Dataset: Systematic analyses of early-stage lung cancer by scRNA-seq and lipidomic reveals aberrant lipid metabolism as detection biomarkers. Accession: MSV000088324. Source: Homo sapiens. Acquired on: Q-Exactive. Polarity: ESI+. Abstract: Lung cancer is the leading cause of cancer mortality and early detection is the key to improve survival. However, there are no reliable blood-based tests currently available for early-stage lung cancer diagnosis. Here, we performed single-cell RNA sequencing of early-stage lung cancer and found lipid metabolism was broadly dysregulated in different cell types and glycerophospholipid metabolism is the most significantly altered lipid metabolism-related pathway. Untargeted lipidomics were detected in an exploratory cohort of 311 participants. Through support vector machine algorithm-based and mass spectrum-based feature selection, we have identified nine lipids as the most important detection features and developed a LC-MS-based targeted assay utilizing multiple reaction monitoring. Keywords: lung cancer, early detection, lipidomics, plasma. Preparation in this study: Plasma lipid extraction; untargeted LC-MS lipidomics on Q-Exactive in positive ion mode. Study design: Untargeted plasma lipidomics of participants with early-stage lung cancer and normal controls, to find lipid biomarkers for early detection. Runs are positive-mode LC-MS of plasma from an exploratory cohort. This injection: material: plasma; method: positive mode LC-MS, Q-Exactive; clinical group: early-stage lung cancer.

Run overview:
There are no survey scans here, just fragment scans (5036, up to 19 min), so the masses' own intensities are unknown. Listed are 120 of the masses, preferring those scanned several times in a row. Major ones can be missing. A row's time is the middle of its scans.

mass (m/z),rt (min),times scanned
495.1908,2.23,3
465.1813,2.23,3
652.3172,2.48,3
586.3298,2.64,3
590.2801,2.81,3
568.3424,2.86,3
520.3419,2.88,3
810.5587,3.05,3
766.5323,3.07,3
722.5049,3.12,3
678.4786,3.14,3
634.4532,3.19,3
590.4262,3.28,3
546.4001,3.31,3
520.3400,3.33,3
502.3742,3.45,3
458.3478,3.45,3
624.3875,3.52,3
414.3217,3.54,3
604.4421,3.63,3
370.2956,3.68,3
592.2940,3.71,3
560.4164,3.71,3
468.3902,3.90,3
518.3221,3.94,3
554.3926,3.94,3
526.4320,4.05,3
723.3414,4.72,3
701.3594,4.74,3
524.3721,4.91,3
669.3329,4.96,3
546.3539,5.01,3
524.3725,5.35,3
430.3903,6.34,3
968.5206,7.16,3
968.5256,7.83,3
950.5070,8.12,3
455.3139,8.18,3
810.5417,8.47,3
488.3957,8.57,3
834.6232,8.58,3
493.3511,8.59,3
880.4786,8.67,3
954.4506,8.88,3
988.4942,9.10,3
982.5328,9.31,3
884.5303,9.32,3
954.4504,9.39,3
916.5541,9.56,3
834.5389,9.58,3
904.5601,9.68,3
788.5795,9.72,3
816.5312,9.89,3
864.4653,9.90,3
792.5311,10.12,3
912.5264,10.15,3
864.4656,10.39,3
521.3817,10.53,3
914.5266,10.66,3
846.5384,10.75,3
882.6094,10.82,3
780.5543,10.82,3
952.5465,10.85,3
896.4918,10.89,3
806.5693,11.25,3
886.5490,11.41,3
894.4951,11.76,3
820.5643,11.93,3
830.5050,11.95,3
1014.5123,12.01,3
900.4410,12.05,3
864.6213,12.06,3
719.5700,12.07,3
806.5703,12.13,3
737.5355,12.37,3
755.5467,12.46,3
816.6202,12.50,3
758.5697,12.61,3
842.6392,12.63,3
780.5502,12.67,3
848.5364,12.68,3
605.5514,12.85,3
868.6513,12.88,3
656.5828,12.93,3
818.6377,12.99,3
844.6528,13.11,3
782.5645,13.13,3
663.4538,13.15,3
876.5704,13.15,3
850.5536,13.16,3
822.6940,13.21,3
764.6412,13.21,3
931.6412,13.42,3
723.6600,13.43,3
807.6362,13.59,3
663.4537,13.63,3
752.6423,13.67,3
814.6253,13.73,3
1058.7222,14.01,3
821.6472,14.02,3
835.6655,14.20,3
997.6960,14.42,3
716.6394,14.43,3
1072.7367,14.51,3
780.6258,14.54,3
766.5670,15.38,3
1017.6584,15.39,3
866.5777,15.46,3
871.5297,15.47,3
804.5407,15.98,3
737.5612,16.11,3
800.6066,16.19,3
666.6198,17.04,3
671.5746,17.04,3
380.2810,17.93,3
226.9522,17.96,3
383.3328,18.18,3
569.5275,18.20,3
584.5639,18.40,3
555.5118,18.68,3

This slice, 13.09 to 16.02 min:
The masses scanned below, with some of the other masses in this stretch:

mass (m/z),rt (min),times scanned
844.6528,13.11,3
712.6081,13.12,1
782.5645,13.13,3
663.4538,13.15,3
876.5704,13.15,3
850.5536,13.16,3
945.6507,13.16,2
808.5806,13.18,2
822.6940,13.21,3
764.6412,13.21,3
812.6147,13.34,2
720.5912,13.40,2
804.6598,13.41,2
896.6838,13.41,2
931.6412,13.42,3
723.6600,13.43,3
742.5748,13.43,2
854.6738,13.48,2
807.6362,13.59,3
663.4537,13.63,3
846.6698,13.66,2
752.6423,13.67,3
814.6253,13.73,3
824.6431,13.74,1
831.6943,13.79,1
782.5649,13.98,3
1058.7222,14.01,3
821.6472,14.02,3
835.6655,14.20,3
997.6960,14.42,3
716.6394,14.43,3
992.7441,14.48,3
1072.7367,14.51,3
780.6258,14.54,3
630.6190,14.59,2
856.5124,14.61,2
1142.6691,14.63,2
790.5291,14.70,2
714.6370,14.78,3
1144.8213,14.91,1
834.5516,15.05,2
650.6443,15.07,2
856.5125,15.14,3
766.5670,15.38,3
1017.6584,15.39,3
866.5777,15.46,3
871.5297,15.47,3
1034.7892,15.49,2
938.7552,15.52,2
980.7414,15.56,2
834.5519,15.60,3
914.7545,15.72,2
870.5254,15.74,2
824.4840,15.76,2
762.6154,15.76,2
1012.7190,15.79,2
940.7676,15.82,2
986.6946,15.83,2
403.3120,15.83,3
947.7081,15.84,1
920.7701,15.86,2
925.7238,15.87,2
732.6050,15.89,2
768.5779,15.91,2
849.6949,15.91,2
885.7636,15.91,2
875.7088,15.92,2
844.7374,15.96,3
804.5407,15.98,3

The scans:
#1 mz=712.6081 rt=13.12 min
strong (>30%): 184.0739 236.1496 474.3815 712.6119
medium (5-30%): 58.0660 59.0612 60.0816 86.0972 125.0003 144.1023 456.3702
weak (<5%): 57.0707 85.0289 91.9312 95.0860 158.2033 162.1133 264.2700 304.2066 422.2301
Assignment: Fragments are those of a DGTS or DGTA betaine lipid. Mass fits DGTS 32:0, C42H81NO7, as [M+H]+. Only the total of carbons and double bonds is known.
Assigned peaks:
- 712.6119 C42H82NO7+ precursor
- 474.3815 C26H52NO6+
- 456.3702 C26H50NO5+
- 304.2066 C22H26N+
- 264.2700 C18H34N+
- 236.1496 C10H22NO5+
- 162.1133 C7H16NO3+
- 144.1023 C7H14NO2+
- 95.0860 C7H11+
- 58.0660 C3H8N+

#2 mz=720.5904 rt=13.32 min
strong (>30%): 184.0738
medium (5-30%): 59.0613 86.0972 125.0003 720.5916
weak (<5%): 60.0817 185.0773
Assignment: [M+H]+ of PC O-32:0, C40H82NO7P (rule-based lipid annotation).
Assigned peaks:
- 720.5916 C40H83NO7P+ precursor
- 184.0738 C5H15NO4P+
- 125.0003 C2H6O4P+
- 86.0972 C5H12N+

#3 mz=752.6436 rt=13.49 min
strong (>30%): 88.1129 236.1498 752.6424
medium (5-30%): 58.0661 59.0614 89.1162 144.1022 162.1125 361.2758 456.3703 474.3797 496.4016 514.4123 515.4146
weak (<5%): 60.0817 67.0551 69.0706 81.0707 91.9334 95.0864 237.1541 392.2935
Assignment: Fragments are those of a DGTS or DGTA betaine lipid. Mass fits DGTS 35:1, C45H85NO7, as [M+H]+. Only the total of carbons and double bonds is known.
Assigned peaks:
- 752.6424 C45H86NO7+ precursor
- 514.4123 C29H56NO6+
- 496.4016 C29H54NO5+
- 474.3797 C26H52NO6+
- 456.3703 C26H50NO5+
- 361.2758 C23H37O3+
- 236.1498 C10H22NO5+
- 162.1125 C7H16NO3+
- 144.1022 C7H14NO2+
- 88.1129 C5H14N+
- 81.0707 C6H9+
- 67.0551 C5H7+
- 58.0661 C3H8N+

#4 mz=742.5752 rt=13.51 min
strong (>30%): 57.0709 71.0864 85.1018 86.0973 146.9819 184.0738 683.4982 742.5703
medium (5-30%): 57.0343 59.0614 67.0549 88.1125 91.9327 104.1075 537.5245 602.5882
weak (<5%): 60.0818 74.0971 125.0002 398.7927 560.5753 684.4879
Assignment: Elutes with scan 2, and together they fit one molecule, C40H82NO7P, as [M+H]+ there and [M+Na]+ here. That would make the ion C40H82NNaO7P+.
Assigned peaks:
- 742.5703 C40H82NNaO7P+ precursor
- 683.4982 C37H73NaO7P+
- 602.5882 C38H77NNaO2+
- 537.5245 C35H69O3+
- 146.9819 C2H5NaO4P+
- 104.1075 C5H14NO+
- 88.1125 C5H14N+
- 86.0973 C5H12N+
- 85.1018 C6H13+
- 74.0971 C4H12N+
- 71.0864 C5H11+
- 67.0549 C5H7+
- 60.0818 C3H10N+
- 57.0709 C4H9+
- 57.0343 C3H5O+

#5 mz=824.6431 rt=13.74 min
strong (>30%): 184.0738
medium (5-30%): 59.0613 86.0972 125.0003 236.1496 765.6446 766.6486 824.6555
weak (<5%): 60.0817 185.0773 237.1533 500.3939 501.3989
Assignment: DGTS or DGTA betaine lipid; DGTS 41:7; C51H85NO7; [M+H]+.
Assigned peaks:
- 765.6446 C50H85O5+
- 236.1496 C10H22NO5+

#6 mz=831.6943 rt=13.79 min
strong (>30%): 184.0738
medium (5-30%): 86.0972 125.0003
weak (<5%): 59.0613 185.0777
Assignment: Ion formula C47H96N2O7P+; adduct and structure open. This ion alone may not settle the call. (p = 0.93).
Assigned peaks:
- 184.0738 C5H15NO4P+
- 125.0003 C2H6O4P+
- 86.0972 C5H12N+

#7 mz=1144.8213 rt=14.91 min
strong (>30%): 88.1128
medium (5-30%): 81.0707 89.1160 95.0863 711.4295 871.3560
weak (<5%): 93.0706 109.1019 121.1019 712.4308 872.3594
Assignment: Small ions: 95.0863 C7H11+, 88.1128 C5H14N+, 81.0707 C6H9+.

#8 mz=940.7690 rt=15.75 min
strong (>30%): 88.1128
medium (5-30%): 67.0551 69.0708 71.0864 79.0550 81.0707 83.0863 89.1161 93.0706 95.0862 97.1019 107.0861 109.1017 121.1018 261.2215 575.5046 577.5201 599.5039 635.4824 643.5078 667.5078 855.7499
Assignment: Small ions: 121.1018 C9H13+, 109.1017 C8H13+, 107.0861 C8H11+, 97.1019 C7H13+, 95.0862 C7H11+, 93.0706 C7H9+, 88.1128 C5H14N+, 83.0863 C6H11+, 81.0707 C6H9+, 79.0550 C6H7+, 71.0864 C5H11+, 69.0708 C5H9+, 67.0551 C5H7+.

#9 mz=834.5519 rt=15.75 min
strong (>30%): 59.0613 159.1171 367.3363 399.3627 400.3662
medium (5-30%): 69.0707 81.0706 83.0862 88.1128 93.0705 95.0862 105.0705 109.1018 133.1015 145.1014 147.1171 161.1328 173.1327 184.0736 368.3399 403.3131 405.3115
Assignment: Small ions: 161.1328 C12H17+, 159.1171 C12H15+, 147.1171 C11H15+, 145.1014 C11H13+, 133.1015 C10H13+, 109.1018 C8H13+, 105.0705 C8H9+, 95.0862 C7H11+, 93.0705 C7H9+, 88.1128 C5H14N+, 83.0862 C6H11+, 81.0706 C6H9+, 69.0707 C5H9+, 59.0613 C2H7N2+.

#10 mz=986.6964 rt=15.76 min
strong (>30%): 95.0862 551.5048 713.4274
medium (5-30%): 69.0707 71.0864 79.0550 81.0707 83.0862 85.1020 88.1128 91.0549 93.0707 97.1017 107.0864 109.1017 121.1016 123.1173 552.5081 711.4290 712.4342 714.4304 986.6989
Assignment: Small ions: 123.1173 C9H15+, 121.1016 C9H13+, 109.1017 C8H13+, 107.0864 C8H11+, 97.1017 C7H13+, 95.0862 C7H11+, 93.0707 C7H9+, 91.0549 C7H7+, 88.1128 C5H14N+, 85.1020 C6H13+, 83.0862 C6H11+, 81.0707 C6H9+, 79.0550 C6H7+, 71.0864 C5H11+, 69.0707 C5H9+.

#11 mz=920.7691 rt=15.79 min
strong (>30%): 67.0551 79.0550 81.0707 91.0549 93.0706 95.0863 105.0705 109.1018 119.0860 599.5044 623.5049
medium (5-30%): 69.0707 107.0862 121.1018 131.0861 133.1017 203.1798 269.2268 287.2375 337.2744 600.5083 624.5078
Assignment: [M+NH4]+ of TG 56:8, C59H98O6 (rule-based lipid annotation).
Assigned peaks:
- 623.5049 C41H67O4+
- 599.5044 C39H67O4+
- 337.2744 C21H37O3+
- 287.2375 C20H31O+
- 269.2268 C20H29+
- 203.1798 C15H23+
- 133.1017 C10H13+
- 131.0861 C10H11+
- 121.1018 C9H13+
- 119.0860 C9H11+
- 109.1018 C8H13+
- 107.0862 C8H11+
- 105.0705 C8H9+
- 95.0863 C7H11+
- 93.0706 C7H9+
- 91.0549 C7H7+
- 81.0707 C6H9+
- 79.0550 C6H7+
- 69.0707 C5H9+
- 67.0551 C5H7+

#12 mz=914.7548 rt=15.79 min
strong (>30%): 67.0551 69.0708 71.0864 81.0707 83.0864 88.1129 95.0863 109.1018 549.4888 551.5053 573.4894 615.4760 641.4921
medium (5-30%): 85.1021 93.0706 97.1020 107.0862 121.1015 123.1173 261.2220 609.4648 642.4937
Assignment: Small ions: 123.1173 C9H15+, 121.1015 C9H13+, 109.1018 C8H13+, 107.0862 C8H11+, 97.1020 C7H13+, 95.0863 C7H11+, 93.0706 C7H9+, 88.1129 C5H14N+, 85.1021 C6H13+, 83.0864 C6H11+, 81.0707 C6H9+, 71.0864 C5H11+, 69.0708 C5H9+, 67.0551 C5H7+.

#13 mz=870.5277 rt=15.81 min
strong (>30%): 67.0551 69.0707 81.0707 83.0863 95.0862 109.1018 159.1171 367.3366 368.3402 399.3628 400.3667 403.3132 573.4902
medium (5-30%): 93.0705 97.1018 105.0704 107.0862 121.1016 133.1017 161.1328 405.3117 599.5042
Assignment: Small ions: 161.1328 C12H17+, 159.1171 C12H15+, 133.1017 C10H13+, 121.1016 C9H13+, 109.1018 C8H13+, 107.0862 C8H11+, 105.0704 C8H9+, 97.1018 C7H13+, 95.0862 C7H11+, 93.0705 C7H9+, 83.0863 C6H11+, 81.0707 C6H9+, 69.0707 C5H9+, 67.0551 C5H7+.

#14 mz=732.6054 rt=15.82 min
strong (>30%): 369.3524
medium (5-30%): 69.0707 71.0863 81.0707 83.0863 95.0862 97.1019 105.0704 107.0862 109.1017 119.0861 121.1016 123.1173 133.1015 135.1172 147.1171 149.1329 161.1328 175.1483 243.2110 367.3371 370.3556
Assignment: Small ions: 161.1328 C12H17+, 149.1329 C11H17+, 147.1171 C11H15+, 135.1172 C10H15+, 133.1015 C10H13+, 123.1173 C9H15+, 121.1016 C9H13+, 119.0861 C9H11+, 109.1017 C8H13+, 107.0862 C8H11+, 105.0704 C8H9+, 97.1019 C7H13+, 95.0862 C7H11+, 83.0863 C6H11+, 81.0707 C6H9+, 71.0863 C5H11+, 69.0707 C5H9+.

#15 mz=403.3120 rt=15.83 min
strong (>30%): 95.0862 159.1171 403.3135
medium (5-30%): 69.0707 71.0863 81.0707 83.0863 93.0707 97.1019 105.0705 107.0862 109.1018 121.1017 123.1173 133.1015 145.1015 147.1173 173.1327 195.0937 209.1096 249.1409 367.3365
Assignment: Neutral losses: HCl to 367.3365. Small ions: 159.1171 C12H15+, 147.1173 C11H15+, 145.1015 C11H13+, 133.1015 C10H13+, 123.1173 C9H15+, 121.1017 C9H13+, 109.1018 C8H13+, 107.0862 C8H11+, 105.0705 C8H9+, 97.1019 C7H13+, 95.0862 C7H11+, 93.0707 C7H9+, 83.0863 C6H11+, 81.0707 C6H9+, 71.0863 C5H11+, 69.0707 C5H9+. Tentative formulas, best first: C28H39N2+, score 0.43.

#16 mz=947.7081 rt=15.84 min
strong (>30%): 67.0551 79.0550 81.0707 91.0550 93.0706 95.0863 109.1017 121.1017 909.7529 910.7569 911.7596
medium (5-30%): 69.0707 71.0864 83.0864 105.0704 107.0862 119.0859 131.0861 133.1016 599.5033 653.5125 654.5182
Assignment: Elutes with scan 11, and the two masses fit one molecule, C59H98O6, as [M+NH4]+ there and [M+2Na-H]+ here. From this scan alone: Small ions: 133.1016 C10H13+, 131.0861 C10H11+, 121.1017 C9H13+, 119.0859 C9H11+, 109.1017 C8H13+, 107.0862 C8H11+, 105.0704 C8H9+, 95.0863 C7H11+, 93.0706 C7H9+, 91.0550 C7H7+, 83.0864 C6H11+, 81.0707 C6H9+, 79.0550 C6H7+, 71.0864 C5H11+, 69.0707 C5H9+, 67.0551 C5H7+. Often a marker: 91.0550 (benzyl or tropylium); isomers are possible.

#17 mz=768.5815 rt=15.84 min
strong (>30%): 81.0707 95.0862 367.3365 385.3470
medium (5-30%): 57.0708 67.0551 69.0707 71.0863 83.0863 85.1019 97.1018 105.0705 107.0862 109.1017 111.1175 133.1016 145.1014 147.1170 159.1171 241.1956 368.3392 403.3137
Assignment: Best ion formula, uncertain: C40H82NO12+. The call may need more than this one scan. (p = 0.57).
Chance of each structure for C40H78O12 [M+NH4]+:
- CCCCCCCCCCCC(=O)OCCOCCOCCOCCOCCOCCOCCOCCOCCOC(=O)CCCCCCCCC: 23%
- other: 77%
Assigned peaks:
- 385.3470 C27H45O+
- 367.3365 C27H43+
- 241.1956 C18H25+
- 159.1171 C12H15+
- 147.1170 C11H15+
- 145.1014 C11H13+
- 133.1016 C10H13+
- 111.1175 C8H15+
- 109.1017 C8H13+
- 107.0862 C8H11+
- 105.0705 C8H9+
- 97.1018 C7H13+
- 95.0862 C7H11+
- 85.1019 C6H13+
- 83.0863 C6H11+
- 81.0707 C6H9+
- 71.0863 C5H11+
- 69.0707 C5H9+
- 67.0551 C5H7+
- 57.0708 C4H9+

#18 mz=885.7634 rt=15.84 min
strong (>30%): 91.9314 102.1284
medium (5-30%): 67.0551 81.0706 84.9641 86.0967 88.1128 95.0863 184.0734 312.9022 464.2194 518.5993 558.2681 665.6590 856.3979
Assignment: Best ion formula, uncertain: C55H101N2O6+. This ion alone may not settle the call. (p = 0.74).
Assigned peaks:
- 102.1284 C6H16N+
- 95.0863 C7H11+
- 88.1128 C5H14N+
- 86.0967 C5H12N+
- 81.0706 C6H9+
- 67.0551 C5H7+

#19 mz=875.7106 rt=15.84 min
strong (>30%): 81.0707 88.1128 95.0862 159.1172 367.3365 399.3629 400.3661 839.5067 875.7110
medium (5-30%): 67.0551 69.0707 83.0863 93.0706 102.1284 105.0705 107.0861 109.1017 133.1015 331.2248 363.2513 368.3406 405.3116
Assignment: Best ion formula, uncertain: C55H96NaO6+.
Assigned peaks:
- 875.7110 C55H96NaO6+ precursor
- 363.2513 C20H36NaO4+
- 331.2248 C19H32NaO3+
- 159.1172 C12H15+
- 133.1015 C10H13+
- 109.1017 C8H13+
- 107.0861 C8H11+
- 105.0705 C8H9+
- 95.0862 C7H11+
- 93.0706 C7H9+
- 83.0863 C6H11+
- 81.0707 C6H9+
- 69.0707 C5H9+
- 67.0551 C5H7+

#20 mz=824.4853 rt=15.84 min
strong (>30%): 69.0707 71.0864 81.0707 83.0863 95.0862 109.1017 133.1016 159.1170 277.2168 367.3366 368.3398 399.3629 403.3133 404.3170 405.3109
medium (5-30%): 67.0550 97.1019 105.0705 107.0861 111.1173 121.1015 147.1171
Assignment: Small ions: 147.1171 C11H15+, 133.1016 C10H13+, 121.1015 C9H13+, 111.1173 C8H15+, 109.1017 C8H13+, 107.0861 C8H11+, 105.0705 C8H9+, 97.1019 C7H13+, 95.0862 C7H11+, 83.0863 C6H11+, 81.0707 C6H9+, 71.0864 C5H11+, 69.0707 C5H9+, 67.0550 C5H7+.

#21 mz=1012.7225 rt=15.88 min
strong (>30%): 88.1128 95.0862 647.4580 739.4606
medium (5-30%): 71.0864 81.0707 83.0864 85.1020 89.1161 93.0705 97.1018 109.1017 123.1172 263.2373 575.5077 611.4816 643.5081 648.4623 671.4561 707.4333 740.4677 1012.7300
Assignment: Small ions: 123.1172 C9H15+, 109.1017 C8H13+, 97.1018 C7H13+, 95.0862 C7H11+, 93.0705 C7H9+, 88.1128 C5H14N+, 85.1020 C6H13+, 83.0864 C6H11+, 81.0707 C6H9+, 71.0864 C5H11+.

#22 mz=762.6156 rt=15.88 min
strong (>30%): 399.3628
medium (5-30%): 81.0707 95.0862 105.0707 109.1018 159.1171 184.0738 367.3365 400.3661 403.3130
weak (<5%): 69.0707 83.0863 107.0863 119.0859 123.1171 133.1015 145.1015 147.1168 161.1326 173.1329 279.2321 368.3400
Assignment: Small ions: 159.1171 C12H15+, 109.1018 C8H13+, 105.0707 C8H9+, 95.0862 C7H11+, 81.0707 C6H9+.

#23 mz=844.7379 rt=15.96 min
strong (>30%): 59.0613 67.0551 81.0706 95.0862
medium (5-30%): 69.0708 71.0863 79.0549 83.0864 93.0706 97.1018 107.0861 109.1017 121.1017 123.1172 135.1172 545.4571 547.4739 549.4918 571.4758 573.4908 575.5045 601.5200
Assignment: [M+NH4]+ of TG 50:4, C53H94O6 (rule-based lipid annotation). Only the total of carbons and double bonds is known.
Assigned peaks:
- 601.5200 C39H69O4+
- 575.5045 C37H67O4+
- 573.4908 C37H65O4+
- 571.4758 C37H63O4+
- 549.4918 C35H65O4+
- 547.4739 C35H63O4+
- 545.4571 C35H61O4+
- 135.1172 C10H15+
- 123.1172 C9H15+
- 121.1017 C9H13+
- 109.1017 C8H13+
- 107.0861 C8H11+
- 97.1018 C7H13+
- 95.0862 C7H11+
- 93.0706 C7H9+
- 83.0864 C6H11+
- 81.0706 C6H9+
- 79.0549 C6H7+
- 71.0863 C5H11+
- 69.0708 C5H9+
- 67.0551 C5H7+

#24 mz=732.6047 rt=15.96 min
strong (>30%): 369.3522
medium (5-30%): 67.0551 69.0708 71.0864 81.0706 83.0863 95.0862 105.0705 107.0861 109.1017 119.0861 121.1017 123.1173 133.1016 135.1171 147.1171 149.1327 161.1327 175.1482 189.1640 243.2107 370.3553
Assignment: Small ions: 149.1327 C11H17+, 147.1171 C11H15+, 135.1171 C10H15+, 133.1016 C10H13+, 123.1173 C9H15+, 121.1017 C9H13+, 119.0861 C9H11+, 109.1017 C8H13+, 107.0861 C8H11+, 105.0705 C8H9+, 95.0862 C7H11+, 83.0863 C6H11+, 81.0706 C6H9+, 71.0864 C5H11+, 69.0708 C5H9+, 67.0551 C5H7+.

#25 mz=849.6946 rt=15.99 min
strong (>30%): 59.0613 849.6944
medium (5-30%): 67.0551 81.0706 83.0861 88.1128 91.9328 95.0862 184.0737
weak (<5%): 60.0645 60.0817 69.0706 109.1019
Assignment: Appears at about the same time as scan 23, and together they fit one molecule, C53H94O6, as [M+NH4]+ there and [M+Na]+ here. The ion is then C53H94NaO6+.

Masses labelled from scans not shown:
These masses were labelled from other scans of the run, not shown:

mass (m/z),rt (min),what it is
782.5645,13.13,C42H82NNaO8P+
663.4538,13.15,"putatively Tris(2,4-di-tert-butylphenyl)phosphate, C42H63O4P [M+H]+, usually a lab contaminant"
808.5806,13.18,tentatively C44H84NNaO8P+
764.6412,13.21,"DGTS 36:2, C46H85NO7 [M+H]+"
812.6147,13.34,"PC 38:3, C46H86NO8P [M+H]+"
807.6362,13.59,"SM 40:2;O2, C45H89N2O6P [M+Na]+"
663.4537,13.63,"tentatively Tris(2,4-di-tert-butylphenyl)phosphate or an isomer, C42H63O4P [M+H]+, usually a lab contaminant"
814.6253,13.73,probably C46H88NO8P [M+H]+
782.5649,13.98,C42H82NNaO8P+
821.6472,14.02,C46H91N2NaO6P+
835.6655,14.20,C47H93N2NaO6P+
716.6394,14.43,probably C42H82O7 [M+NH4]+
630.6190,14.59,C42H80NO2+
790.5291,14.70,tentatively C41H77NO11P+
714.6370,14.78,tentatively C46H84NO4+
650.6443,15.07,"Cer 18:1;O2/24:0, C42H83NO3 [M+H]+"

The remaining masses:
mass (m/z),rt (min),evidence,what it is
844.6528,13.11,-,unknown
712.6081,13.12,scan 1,"DGTS 32:0, C42H81NO7 [M+H]+"
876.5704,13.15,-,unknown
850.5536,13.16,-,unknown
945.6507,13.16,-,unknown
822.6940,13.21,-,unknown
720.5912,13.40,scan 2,"PC O-32:0, C40H82NO7P [M+H]+"
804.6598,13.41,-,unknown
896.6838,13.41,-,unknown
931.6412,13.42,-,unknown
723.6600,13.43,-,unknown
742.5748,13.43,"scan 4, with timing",probably [M+Na]+ of the molecule that gives 720.5912 (PC O-32:0)
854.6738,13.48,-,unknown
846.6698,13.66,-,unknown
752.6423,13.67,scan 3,"DGTS 35:1, C45H85NO7 [M+H]+"
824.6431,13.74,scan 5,"DGTS 41:7, C51H85NO7 [M+H]+"
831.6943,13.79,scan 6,probably C47H96N2O7P+
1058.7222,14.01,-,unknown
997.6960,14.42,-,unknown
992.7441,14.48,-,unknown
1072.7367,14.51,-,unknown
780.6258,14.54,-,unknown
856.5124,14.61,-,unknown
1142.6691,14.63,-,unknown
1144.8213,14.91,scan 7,unknown
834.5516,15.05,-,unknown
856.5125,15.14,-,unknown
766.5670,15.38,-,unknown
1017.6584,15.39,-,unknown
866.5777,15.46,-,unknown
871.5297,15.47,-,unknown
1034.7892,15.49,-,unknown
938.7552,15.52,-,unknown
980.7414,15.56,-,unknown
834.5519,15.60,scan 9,unknown
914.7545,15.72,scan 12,unknown
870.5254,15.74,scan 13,unknown
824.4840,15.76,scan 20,unknown
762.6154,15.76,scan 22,unknown
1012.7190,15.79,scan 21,unknown
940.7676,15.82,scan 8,unknown
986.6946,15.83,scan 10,unknown
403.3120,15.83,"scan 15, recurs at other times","unknown (perhaps background, or a peak's tail)"
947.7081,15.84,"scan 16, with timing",probably [M+2Na-H]+ of the molecule that gives 920.7701 (TG 56:8)
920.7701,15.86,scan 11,"TG 56:8, C59H98O6 [M+NH4]+"
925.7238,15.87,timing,probably [M+Na]+ of the molecule that gives 920.7701 (TG 56:8)
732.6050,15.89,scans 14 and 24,unknown
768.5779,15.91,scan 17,tentatively C40H82NO12+
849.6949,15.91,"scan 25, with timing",probably [M+Na]+ of the molecule that gives 844.7374 (TG 50:4)
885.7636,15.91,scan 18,tentatively C55H101N2O6+
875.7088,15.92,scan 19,tentatively C55H96NaO6+
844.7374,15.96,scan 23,"TG 50:4, C53H94O6 [M+NH4]+"
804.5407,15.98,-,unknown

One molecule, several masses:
- At 13.40 min, 2 masses probably come from one molecule, PC O-32:0 (C40H82NO7P): 720.5912 [M+H]+ and 742.5748 [M+Na]+.
- At 15.86 min, 3 masses probably come from one molecule, TG 56:8 (C59H98O6): 920.7701 [M+NH4]+, 925.7238 [M+Na]+ and 947.7081 [M+2Na-H]+.
- At 15.96 min, 2 masses probably come from one molecule, TG 50:4 (C53H94O6): 844.7374 [M+NH4]+ and 849.6949 [M+Na]+.